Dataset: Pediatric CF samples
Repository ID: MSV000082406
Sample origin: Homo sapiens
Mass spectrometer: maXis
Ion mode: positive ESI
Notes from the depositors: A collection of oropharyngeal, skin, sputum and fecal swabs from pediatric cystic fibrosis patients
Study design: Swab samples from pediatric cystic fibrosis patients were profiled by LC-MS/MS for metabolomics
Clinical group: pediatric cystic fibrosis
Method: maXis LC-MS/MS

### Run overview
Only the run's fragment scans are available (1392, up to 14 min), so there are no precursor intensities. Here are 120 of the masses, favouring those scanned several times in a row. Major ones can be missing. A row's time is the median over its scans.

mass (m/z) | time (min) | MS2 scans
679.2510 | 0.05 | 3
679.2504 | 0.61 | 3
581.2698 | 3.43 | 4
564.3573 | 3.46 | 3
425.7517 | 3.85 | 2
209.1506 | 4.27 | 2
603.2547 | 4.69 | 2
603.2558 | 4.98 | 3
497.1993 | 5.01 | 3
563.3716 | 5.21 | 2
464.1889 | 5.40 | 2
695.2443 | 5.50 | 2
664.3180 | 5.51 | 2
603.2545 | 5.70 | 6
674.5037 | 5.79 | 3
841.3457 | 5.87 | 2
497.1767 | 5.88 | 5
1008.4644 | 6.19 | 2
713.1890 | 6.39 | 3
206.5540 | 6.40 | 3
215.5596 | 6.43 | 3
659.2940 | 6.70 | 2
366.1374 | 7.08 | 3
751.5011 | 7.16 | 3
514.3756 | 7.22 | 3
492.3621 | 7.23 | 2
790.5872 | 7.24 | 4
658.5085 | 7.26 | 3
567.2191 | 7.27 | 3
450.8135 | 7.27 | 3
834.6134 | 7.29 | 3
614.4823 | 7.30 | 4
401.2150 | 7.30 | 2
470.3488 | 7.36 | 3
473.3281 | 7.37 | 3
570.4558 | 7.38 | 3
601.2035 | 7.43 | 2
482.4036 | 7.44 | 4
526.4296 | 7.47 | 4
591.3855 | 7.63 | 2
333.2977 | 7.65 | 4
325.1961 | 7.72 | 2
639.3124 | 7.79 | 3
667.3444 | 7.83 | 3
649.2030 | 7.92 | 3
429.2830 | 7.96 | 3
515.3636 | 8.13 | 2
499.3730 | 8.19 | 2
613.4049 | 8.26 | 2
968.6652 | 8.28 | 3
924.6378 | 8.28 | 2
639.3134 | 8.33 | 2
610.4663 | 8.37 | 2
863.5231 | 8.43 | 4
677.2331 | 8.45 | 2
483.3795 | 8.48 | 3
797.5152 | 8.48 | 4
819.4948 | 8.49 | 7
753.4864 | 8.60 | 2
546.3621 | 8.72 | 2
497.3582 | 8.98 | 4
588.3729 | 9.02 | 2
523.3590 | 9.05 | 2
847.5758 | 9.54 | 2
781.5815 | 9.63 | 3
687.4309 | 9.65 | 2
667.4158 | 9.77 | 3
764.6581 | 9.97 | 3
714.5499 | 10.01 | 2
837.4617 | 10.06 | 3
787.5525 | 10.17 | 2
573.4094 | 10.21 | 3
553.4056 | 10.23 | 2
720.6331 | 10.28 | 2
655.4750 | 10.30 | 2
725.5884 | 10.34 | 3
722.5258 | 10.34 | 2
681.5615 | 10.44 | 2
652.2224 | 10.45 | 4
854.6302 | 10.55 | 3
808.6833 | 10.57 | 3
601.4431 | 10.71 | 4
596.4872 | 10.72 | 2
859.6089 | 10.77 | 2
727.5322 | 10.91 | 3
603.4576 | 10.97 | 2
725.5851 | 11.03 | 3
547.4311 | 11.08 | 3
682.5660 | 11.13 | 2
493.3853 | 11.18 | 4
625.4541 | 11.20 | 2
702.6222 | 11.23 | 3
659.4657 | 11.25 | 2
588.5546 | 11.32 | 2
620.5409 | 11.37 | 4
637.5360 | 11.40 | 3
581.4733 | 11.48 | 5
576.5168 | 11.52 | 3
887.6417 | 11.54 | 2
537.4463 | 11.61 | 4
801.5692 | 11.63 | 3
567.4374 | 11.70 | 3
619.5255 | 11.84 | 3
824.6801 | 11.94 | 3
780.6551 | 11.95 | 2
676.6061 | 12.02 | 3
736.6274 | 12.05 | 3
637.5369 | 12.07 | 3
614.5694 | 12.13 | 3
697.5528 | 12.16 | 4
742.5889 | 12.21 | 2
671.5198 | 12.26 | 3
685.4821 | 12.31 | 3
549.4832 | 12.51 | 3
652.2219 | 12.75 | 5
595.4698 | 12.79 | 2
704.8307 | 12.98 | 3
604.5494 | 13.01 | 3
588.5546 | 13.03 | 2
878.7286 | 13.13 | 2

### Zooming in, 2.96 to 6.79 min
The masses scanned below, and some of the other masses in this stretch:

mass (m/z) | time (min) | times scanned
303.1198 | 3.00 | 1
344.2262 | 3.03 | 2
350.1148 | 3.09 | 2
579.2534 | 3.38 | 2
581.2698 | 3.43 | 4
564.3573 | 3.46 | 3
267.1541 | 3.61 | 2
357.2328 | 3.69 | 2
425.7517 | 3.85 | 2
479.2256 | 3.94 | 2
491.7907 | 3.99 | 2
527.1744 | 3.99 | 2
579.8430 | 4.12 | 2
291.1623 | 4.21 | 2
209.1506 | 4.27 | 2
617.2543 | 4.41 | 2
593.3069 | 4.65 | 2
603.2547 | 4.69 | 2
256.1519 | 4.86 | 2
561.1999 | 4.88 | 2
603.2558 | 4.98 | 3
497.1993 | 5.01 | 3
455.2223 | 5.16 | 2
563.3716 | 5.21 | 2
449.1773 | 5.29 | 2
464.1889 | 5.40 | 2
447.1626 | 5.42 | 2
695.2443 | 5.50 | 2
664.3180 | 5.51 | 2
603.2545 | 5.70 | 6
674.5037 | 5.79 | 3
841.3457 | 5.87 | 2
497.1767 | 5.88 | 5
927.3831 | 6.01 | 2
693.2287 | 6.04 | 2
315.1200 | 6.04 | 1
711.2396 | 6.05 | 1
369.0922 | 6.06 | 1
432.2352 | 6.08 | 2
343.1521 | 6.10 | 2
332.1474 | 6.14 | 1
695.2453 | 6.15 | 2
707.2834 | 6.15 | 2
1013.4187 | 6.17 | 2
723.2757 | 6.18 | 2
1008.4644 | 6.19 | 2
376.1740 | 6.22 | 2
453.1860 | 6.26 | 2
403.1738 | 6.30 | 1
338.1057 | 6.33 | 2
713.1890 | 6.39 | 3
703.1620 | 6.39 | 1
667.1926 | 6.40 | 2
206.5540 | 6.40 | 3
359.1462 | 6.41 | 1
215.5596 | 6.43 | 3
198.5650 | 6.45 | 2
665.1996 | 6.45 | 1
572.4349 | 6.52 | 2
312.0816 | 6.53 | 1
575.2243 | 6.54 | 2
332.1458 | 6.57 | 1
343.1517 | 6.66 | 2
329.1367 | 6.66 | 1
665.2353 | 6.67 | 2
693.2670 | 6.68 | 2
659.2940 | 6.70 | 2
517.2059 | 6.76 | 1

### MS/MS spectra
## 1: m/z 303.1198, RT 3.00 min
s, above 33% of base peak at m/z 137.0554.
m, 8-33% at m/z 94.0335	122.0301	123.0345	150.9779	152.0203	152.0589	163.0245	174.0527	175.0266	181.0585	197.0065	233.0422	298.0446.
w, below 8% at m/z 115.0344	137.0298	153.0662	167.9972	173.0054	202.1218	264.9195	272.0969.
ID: Tentative composition C15H20NaO5+. Some main peaks are unassigned, so the spectrum may be mixed.

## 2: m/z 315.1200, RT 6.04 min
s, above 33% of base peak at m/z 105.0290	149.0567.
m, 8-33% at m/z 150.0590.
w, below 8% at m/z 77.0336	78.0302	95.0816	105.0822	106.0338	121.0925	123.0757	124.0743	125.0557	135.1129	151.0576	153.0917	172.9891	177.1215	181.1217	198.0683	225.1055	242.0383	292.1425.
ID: Tentative composition C18H19O5+. This scan alone may not settle the call. Some main peaks are unassigned, so the spectrum may be mixed.

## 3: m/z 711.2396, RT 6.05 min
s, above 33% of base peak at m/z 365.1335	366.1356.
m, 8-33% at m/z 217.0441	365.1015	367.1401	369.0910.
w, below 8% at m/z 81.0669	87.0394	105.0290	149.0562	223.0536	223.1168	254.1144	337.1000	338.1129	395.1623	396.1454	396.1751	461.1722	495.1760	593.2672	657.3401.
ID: Formula candidates: C26H44N2NaO19+, score 0.28.

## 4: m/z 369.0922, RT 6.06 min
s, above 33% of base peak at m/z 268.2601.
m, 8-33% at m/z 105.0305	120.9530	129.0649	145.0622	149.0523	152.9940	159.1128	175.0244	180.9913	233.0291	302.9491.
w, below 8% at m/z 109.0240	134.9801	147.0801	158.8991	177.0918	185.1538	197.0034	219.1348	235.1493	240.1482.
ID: Tentative composition C18H18NaO7+. This scan alone may not settle the call. Some main peaks are unassigned, so the spectrum may be mixed.

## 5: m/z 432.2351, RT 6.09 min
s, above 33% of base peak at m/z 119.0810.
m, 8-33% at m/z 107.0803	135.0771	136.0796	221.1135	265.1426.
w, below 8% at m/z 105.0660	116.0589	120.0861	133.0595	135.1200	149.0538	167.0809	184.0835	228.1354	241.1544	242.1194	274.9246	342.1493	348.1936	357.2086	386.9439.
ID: The ion is C24H34NO6+. This scan alone may not settle the call. Some main peaks are unassigned, so the spectrum may be mixed.

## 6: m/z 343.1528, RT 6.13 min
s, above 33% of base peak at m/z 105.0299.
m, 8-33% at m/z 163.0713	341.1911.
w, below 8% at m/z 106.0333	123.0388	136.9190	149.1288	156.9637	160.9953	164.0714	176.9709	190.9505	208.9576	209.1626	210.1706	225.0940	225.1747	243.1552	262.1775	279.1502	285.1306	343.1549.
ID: Tentative composition C20H23O5+. Some main peaks are unassigned, so the spectrum may be mixed.

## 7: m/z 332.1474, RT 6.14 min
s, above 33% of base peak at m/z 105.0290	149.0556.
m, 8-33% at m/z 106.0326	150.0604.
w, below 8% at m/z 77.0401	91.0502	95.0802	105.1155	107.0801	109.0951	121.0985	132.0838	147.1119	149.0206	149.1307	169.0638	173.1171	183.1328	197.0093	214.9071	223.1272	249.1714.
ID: Tentative composition C18H22NO5+. This scan alone may not settle the call. Some main peaks are unassigned, so the spectrum may be mixed.

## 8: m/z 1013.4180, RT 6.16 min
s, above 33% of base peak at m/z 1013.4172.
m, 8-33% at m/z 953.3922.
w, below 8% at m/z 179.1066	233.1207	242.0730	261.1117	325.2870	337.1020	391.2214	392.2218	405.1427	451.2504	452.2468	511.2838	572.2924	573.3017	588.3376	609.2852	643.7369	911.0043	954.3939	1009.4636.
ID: Tentative composition C46H70NaO23+. This scan alone may not settle the call.
Assigned peaks:
179.1066 C11H15O2+
242.0730 C18H10O+•
261.1117 C15H17O4+
391.2214 C24H32NaO3+
572.2924 C30H45NaO9+•
588.3376 C35H49NaO6+•
609.2852 C29H46NaO12+
953.3922 C44H66NaO21+ loss of C2H4O2
1013.4172 precursor

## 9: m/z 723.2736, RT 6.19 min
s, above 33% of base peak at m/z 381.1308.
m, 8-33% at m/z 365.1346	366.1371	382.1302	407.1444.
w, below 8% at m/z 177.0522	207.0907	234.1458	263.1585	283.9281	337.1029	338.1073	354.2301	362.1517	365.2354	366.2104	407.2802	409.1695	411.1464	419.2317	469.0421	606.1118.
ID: Tentative composition C40H44NaO11+. This scan alone may not settle the call.
Assigned peaks:
177.0522 C8H10NaO3+
337.1029 C18H18NaO5+
365.1346 C20H22NaO5+
382.1302 C27H19NaO+•
407.1444 C22H24NaO6+

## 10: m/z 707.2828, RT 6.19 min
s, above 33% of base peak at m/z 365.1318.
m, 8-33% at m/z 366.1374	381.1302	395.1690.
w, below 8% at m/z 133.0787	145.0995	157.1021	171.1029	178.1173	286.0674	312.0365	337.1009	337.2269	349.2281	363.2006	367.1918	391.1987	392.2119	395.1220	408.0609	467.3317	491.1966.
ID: Tentative composition C40H44NaO10+. This scan alone may not settle the call.
Assigned peaks:
365.1318 C29H17+
395.1690 C20H27O8+

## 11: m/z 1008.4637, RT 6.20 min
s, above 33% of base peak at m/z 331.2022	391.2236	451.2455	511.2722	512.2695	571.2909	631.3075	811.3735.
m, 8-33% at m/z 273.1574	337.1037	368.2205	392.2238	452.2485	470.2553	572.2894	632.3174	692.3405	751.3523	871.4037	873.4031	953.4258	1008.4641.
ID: Tentative composition C46H74NO23+. Another ion of the same compound would help confirm this.
Assigned peaks:
368.2205 C23H30NO3+
391.2236 C26H31O3+
451.2455 C28H35O5+
511.2722 C23H43O12+
512.2695 C22H42NO12+
571.2909 C32H43O9+
572.2894 C24H46NO14+
631.3075 C34H47O11+
632.3174 C34H48O11+•
751.3523 C38H55O15+
811.3735 C40H59O17+
871.4037 C38H65NO21+•
953.4258 C46H67NO20+•
1008.4641 precursor

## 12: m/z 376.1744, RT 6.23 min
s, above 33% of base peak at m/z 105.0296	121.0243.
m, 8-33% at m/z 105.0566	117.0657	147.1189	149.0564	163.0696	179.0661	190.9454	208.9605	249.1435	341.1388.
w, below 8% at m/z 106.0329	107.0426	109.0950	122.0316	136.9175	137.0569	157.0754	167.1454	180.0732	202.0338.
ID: The ion is C20H26NO6+. This scan alone may not settle the call. Some main peaks are unassigned, so the spectrum may be mixed.

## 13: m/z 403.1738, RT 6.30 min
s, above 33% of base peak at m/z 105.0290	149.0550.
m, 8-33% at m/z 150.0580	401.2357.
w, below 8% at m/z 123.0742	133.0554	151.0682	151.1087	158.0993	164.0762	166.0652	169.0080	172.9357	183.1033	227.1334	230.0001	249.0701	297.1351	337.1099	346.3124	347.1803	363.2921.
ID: Tentative composition C22H27O7+. Some main peaks are unassigned, so the spectrum may be mixed.

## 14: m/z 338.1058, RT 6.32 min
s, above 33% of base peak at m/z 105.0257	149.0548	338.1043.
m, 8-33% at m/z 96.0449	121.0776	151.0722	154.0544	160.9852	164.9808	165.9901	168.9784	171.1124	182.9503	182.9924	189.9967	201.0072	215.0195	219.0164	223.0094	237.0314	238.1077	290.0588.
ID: By mass alone: 96.0449 C5H6NO+.

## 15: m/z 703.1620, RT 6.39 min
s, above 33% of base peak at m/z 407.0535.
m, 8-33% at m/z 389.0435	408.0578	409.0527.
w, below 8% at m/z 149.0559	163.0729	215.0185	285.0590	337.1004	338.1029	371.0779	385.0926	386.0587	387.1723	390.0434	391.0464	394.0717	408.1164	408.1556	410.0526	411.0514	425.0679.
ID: Formula candidates: C28H35N2O17S+, score 0.35.

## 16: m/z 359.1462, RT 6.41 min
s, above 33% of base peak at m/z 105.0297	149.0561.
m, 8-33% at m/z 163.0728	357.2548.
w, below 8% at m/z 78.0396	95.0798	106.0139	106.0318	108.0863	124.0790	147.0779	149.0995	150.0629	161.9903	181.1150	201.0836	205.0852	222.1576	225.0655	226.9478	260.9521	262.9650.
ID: Tentative composition C18H24NaO6+.
Assigned peaks:
147.0779 C8H12NaO+
149.0561 C7H10NaO2+
163.0728 C8H12NaO2+
205.0852 C12H13O3+
Chance of each structure for C18H24O6 [M+Na]+:
2-[2-[2-(2-prop-2-ynoxyethoxy)ethoxy]ethoxy]ethyl benzoate, C#CCOCCOCCOCCOCCOC(=O)c1ccccc1 0.24
2-[3-(acetyloxymethyl)-3-methylpentanoyl]oxyethyl benzoate, CCC(C)(COC(C)=O)CC(=O)OCCOC(=O)c1ccccc1 0.03
none of these 0.73

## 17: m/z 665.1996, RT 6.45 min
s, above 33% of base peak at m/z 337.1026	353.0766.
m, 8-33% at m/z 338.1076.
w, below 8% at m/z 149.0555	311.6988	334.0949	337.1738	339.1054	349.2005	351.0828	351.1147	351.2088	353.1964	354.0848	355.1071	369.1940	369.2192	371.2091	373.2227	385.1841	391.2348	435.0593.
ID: Formula candidates: C26H37N2O18+, score 0.13.

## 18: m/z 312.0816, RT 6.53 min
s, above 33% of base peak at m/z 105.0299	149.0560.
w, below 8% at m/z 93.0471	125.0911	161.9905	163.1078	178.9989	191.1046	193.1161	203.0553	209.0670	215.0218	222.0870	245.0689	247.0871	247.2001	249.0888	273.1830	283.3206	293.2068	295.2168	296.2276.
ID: Formula candidates: C12H14N3O7+, score 0.61. Top candidate: [M+H]+ of C12H13N3O7. Under C12H14N3O7+: fragment formulas: 149.0560 C4H9N2O4+, 105.0299 C2H5N2O3+.

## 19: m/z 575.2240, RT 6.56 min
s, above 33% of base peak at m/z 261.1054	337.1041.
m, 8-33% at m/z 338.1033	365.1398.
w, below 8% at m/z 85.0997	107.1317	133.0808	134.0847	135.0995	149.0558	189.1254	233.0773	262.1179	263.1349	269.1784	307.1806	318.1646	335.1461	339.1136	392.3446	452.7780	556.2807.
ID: Tentative composition C31H36NaO9+.
Assigned peaks:
337.1041 C18H18NaO5+

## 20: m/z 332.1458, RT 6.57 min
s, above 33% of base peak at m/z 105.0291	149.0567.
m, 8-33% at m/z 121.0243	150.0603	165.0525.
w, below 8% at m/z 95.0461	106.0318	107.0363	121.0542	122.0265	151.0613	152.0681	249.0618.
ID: No confident match or formula.

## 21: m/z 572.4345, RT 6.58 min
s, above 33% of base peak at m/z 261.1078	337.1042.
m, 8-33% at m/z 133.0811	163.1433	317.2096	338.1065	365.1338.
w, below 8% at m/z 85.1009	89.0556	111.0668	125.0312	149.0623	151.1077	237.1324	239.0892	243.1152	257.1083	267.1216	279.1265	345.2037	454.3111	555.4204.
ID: Tentative composition C28H62NO10+. This spectrum alone may not be enough to confirm it. Some main peaks are unassigned, so the spectrum may be mixed.

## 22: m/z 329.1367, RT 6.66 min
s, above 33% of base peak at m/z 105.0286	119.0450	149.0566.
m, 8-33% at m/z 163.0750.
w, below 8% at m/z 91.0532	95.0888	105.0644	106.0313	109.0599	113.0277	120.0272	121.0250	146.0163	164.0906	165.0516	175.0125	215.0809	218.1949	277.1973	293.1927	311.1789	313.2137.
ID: The ion is C19H21O5+. This scan alone may not settle the call. Some main peaks are unassigned, so the spectrum may be mixed.

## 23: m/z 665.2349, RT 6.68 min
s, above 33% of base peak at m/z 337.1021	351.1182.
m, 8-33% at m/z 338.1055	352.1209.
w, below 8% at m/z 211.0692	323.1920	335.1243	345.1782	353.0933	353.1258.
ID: Formula candidates: C25H42N2NaO17+, score 0.12.

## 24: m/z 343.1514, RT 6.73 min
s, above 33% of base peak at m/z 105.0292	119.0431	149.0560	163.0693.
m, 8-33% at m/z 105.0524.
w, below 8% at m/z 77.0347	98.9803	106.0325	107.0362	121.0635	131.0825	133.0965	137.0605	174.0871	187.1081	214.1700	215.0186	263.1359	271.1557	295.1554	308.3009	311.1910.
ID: The ion is C20H23O5+. Some main peaks are unassigned, so the spectrum may be mixed.

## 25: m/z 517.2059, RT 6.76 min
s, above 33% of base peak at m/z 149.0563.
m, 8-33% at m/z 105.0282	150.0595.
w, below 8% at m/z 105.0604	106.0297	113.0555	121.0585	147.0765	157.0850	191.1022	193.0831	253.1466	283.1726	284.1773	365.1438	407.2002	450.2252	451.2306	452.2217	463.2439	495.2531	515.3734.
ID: Tentative composition C27H33O10+. This scan alone may not settle the call. Some main peaks are unassigned, so the spectrum may be mixed.

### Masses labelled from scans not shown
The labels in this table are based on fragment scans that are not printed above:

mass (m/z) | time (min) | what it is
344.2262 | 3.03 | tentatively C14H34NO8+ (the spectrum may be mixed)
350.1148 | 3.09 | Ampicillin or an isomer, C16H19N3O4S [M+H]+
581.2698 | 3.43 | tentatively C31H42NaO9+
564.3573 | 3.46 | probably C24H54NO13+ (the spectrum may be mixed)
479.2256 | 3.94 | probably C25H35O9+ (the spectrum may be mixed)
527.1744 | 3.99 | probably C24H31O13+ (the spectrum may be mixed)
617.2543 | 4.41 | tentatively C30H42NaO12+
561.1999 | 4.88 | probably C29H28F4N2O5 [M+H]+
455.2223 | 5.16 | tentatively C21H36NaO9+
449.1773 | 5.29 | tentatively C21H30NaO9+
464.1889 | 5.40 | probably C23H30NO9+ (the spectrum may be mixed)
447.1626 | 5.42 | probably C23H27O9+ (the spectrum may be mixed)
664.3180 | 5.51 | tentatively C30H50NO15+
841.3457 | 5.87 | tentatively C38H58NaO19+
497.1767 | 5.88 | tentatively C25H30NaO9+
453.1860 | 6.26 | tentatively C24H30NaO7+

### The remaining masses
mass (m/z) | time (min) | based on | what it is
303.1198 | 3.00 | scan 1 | tentatively C15H20NaO5+ (the spectrum may be mixed)
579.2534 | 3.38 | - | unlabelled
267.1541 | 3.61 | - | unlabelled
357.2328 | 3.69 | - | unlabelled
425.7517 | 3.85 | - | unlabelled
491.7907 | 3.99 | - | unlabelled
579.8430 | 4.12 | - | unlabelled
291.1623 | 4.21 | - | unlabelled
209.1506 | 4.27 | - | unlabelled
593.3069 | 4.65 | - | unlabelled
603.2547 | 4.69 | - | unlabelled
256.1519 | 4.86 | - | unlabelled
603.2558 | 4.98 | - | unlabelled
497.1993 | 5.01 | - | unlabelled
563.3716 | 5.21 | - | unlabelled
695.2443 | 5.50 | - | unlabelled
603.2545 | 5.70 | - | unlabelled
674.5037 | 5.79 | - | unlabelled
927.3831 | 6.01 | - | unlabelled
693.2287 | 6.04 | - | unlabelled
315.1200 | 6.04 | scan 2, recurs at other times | tentatively C18H19O5+ (the spectrum may be mixed) (perhaps background, or a peak's tail)
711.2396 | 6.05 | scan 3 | unlabelled
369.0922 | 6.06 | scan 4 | tentatively C18H18NaO7+ (the spectrum may be mixed)
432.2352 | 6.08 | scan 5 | probably C24H34NO6+ (the spectrum may be mixed)
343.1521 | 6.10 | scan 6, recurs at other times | tentatively C20H23O5+ (the spectrum may be mixed) (perhaps background, or a peak's tail)
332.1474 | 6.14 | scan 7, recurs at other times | tentatively C18H22NO5+ (the spectrum may be mixed) (perhaps background, or a peak's tail)
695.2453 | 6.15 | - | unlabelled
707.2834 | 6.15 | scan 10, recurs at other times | tentatively C40H44NaO10+ (perhaps background, or a peak's tail)
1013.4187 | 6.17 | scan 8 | tentatively C46H70NaO23+
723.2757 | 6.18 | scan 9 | tentatively C40H44NaO11+
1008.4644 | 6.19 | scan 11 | tentatively C46H74NO23+
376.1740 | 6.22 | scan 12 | probably C20H26NO6+ (the spectrum may be mixed)
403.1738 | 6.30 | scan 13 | tentatively C22H27O7+ (the spectrum may be mixed)
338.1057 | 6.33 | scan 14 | unlabelled
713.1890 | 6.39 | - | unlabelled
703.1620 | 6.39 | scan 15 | unlabelled
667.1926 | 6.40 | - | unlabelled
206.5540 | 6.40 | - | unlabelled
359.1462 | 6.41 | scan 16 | tentatively C18H24NaO6+
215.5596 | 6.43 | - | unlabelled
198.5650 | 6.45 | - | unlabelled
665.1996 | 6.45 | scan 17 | unlabelled
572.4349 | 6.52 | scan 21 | tentatively C28H62NO10+ (the spectrum may be mixed)
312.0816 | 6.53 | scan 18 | unlabelled
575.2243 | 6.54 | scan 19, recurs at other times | tentatively C31H36NaO9+ (perhaps background, or a peak's tail)
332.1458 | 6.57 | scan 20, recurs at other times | unlabelled (perhaps background, or a peak's tail)
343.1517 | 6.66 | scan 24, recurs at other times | probably C20H23O5+ (the spectrum may be mixed) (perhaps background, or a peak's tail)
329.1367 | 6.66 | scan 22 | probably C19H21O5+ (the spectrum may be mixed)
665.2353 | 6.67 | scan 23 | unlabelled
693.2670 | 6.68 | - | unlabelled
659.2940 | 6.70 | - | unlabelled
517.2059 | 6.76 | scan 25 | tentatively C27H33O10+ (the spectrum may be mixed)